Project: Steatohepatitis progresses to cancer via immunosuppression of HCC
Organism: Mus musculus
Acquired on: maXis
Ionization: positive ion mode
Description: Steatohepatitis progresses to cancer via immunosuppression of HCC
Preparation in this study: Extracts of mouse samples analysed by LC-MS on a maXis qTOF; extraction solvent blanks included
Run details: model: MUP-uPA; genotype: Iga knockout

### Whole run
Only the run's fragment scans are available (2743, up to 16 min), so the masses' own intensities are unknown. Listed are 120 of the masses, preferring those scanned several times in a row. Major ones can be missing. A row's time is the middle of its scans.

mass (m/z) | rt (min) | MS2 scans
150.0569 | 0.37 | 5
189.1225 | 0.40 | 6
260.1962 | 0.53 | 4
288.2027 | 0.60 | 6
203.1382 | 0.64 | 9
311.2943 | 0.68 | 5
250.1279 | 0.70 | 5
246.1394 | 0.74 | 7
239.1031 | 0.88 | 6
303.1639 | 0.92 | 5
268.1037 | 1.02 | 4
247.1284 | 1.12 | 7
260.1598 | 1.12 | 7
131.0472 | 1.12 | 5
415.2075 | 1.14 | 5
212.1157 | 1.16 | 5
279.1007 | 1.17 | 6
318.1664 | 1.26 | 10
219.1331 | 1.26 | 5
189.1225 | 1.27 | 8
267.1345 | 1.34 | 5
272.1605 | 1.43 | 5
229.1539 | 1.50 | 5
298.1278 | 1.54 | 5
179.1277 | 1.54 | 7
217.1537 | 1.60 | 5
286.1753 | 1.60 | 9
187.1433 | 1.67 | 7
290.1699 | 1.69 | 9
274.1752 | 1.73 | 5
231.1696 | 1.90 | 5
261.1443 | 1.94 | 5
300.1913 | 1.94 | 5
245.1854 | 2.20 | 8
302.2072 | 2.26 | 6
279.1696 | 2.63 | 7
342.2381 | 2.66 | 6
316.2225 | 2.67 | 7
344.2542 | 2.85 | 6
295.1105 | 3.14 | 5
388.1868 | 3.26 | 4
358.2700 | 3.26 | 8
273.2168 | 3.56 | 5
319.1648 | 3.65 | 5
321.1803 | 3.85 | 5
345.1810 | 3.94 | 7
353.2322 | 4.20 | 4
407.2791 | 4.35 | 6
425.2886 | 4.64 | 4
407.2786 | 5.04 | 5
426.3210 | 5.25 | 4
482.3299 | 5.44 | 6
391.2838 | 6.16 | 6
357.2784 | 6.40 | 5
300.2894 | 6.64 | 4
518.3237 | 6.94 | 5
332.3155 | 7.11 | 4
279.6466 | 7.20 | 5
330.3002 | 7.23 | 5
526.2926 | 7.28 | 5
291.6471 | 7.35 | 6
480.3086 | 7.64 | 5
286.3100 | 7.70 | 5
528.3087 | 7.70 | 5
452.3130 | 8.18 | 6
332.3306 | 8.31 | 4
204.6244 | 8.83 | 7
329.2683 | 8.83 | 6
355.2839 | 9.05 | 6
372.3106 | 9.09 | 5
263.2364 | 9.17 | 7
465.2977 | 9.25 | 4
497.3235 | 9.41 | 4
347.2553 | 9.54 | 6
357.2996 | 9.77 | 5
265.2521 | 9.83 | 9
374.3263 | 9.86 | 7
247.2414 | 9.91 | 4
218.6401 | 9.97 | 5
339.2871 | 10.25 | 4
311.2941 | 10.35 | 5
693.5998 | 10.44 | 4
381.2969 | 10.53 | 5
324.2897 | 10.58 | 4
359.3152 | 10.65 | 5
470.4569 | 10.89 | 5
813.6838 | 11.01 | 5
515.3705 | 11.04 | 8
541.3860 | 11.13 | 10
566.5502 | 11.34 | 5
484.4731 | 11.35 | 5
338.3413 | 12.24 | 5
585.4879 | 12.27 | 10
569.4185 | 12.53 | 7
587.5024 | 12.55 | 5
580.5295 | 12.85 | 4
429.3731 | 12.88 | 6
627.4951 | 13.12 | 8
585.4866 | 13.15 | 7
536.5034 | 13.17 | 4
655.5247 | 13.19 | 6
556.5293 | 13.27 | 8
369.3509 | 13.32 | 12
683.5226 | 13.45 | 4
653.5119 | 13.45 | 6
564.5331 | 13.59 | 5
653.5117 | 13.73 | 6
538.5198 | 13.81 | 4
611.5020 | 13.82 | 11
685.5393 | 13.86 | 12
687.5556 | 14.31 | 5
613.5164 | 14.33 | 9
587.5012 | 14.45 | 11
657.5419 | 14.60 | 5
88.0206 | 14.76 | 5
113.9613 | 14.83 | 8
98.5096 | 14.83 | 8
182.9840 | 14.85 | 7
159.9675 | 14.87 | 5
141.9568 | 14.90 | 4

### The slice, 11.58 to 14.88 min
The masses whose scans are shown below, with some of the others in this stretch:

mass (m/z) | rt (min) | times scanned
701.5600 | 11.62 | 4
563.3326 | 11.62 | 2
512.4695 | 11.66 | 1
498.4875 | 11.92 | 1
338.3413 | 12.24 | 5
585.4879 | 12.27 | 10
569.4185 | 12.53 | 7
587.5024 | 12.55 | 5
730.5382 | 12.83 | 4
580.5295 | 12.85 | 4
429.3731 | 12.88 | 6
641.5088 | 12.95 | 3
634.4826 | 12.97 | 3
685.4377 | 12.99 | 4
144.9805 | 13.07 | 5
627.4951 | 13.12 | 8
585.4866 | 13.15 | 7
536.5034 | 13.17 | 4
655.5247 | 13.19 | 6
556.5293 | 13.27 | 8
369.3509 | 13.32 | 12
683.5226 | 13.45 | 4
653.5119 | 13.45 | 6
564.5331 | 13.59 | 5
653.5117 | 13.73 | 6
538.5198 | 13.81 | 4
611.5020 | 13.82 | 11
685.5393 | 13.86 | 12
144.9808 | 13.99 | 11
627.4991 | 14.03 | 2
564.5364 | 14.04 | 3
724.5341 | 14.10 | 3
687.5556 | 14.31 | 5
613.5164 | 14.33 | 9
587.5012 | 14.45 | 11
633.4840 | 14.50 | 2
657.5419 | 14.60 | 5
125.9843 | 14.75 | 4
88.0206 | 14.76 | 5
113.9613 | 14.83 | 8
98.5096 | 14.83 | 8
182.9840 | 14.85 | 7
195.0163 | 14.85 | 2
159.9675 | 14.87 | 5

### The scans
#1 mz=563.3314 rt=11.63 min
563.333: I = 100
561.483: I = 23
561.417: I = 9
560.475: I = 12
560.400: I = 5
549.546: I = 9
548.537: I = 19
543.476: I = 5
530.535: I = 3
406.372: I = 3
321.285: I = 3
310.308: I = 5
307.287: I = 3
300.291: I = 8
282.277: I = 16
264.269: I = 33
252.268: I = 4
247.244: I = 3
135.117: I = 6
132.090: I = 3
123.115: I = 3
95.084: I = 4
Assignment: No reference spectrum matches. No formula scored well. By mass alone: 95.084 C7H11+.

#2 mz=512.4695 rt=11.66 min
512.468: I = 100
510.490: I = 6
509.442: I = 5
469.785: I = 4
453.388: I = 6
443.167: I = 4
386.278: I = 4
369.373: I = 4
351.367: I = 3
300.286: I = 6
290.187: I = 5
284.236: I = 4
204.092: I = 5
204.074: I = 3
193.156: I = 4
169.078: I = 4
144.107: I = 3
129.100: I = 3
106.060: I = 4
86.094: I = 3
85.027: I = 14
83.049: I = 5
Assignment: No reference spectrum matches. No formula scored well.

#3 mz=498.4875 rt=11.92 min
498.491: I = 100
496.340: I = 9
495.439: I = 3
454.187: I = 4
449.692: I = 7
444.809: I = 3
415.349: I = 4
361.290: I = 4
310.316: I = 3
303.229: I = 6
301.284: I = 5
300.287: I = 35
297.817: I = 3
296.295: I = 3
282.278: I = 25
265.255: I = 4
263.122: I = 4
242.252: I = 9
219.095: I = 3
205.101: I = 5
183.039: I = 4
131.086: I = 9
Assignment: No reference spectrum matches. Candidate ion formulas, none certain: C31H64NO3+ 0.29.

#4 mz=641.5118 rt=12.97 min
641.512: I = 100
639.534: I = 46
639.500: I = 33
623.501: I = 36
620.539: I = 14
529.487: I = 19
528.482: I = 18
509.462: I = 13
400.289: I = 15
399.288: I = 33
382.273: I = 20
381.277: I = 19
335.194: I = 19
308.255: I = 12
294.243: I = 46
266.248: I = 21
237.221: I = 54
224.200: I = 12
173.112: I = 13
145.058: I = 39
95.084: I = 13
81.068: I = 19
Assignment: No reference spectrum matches. No formula scored well. Losses from the precursor: H2O to 623.501.

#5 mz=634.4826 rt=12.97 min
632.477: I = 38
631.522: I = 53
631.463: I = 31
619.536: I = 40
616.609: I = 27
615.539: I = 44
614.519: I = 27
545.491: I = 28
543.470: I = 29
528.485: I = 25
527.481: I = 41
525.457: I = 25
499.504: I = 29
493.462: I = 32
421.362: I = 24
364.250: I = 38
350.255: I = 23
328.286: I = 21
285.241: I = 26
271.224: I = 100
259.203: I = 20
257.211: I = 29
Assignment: Ion formula probably C34H69NO7P+. This scan alone may not settle the call.

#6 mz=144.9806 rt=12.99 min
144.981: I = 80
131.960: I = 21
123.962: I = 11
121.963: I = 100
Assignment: Reads as inorganic or metal-containing ion.

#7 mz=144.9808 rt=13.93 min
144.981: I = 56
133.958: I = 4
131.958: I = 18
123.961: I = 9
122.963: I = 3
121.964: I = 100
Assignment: Reads as inorganic or metal-containing ion.

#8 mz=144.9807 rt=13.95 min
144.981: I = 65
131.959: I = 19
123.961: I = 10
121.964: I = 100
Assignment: Reads as inorganic or metal-containing ion.

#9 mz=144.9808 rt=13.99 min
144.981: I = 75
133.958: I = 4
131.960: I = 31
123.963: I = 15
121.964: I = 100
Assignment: Reads as inorganic or metal-containing ion.

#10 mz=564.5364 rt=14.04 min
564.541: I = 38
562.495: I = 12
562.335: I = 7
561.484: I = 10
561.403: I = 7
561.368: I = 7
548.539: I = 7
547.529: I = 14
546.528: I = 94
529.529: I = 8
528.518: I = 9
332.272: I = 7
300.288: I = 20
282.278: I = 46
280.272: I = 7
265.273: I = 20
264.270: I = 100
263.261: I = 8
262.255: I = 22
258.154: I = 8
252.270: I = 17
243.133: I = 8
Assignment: The ion is C36H70NO3+.

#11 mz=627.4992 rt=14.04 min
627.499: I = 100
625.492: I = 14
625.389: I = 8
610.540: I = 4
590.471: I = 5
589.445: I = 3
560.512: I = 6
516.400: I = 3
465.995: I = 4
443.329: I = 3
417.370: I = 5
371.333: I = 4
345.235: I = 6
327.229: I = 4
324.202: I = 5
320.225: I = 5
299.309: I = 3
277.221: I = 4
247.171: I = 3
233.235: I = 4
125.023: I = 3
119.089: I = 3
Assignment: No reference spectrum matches. No formula scored well.

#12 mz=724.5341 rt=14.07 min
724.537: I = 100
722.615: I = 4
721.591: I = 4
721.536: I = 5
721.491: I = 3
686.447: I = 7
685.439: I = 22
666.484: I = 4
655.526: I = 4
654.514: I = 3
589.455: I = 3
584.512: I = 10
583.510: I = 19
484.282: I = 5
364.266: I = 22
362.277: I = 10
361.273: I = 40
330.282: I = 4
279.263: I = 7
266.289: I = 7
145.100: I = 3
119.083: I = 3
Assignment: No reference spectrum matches. No formula scored well. Losses from the precursor: C2H8NO4P to 583.510. By mass alone: 145.100 C11H13+.

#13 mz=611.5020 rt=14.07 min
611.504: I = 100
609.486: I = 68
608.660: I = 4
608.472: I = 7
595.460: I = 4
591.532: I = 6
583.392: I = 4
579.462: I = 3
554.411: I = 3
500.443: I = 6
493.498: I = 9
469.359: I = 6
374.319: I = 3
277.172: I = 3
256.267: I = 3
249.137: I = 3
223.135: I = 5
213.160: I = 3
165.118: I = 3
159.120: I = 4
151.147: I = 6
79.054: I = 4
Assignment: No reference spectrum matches. No formula scored well. By mass alone: 151.147 C11H19+, 79.054 C6H7+.

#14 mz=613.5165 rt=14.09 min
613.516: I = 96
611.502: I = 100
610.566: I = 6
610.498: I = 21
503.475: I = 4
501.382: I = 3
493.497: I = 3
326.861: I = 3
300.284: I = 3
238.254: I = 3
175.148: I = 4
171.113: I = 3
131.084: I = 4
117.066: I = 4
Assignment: Ion formula probably C40H69O4+. This scan alone may not settle the call.

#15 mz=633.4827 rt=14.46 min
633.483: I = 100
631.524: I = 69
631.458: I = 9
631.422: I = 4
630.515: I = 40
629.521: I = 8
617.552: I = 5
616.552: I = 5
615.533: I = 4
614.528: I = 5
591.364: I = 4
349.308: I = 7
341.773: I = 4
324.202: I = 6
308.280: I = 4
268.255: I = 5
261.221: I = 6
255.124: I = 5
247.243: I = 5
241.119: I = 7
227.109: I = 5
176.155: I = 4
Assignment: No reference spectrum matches. No formula scored well.

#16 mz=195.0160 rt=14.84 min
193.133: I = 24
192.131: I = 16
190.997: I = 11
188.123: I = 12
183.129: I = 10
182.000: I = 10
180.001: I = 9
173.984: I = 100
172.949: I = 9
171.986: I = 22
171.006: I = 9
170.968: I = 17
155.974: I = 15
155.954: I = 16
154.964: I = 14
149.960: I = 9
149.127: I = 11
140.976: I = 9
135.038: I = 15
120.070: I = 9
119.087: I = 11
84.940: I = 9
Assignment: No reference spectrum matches. No formula scored well.

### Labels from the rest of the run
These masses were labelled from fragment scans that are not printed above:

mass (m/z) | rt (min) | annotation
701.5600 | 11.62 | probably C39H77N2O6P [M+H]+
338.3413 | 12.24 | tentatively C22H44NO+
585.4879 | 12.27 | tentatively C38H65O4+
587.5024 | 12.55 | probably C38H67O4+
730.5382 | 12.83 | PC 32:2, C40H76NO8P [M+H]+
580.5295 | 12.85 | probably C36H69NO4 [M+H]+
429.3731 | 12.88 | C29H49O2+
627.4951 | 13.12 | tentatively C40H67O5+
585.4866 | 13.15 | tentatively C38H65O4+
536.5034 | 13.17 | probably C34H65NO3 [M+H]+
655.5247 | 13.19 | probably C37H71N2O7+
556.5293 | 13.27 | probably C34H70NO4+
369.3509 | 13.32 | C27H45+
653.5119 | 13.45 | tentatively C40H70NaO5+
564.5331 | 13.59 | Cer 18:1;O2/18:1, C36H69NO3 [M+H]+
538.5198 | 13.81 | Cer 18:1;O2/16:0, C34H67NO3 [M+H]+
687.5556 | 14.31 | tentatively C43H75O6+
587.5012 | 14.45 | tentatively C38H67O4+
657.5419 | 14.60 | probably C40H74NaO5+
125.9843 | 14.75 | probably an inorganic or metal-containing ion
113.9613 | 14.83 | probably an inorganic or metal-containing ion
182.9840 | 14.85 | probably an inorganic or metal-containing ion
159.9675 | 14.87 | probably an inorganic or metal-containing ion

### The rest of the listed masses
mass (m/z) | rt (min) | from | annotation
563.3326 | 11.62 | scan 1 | unlabelled
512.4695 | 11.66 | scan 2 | unlabelled
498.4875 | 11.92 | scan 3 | unlabelled
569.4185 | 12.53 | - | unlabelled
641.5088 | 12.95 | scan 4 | unlabelled
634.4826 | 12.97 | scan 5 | tentatively C34H69NO7P+
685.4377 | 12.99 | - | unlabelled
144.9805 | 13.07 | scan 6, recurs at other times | probably an inorganic or metal-containing ion (perhaps background, or a peak's tail)
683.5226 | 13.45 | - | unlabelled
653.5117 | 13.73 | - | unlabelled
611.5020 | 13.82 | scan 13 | unlabelled
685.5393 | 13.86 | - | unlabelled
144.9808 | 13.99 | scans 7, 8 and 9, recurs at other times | probably an inorganic or metal-containing ion (perhaps background, or a peak's tail)
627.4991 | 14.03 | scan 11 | unlabelled
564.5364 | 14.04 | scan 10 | probably C36H70NO3+
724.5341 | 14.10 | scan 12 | unlabelled
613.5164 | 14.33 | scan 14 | tentatively C40H69O4+
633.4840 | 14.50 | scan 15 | unlabelled
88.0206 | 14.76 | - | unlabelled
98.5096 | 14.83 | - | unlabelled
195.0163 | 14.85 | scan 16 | unlabelled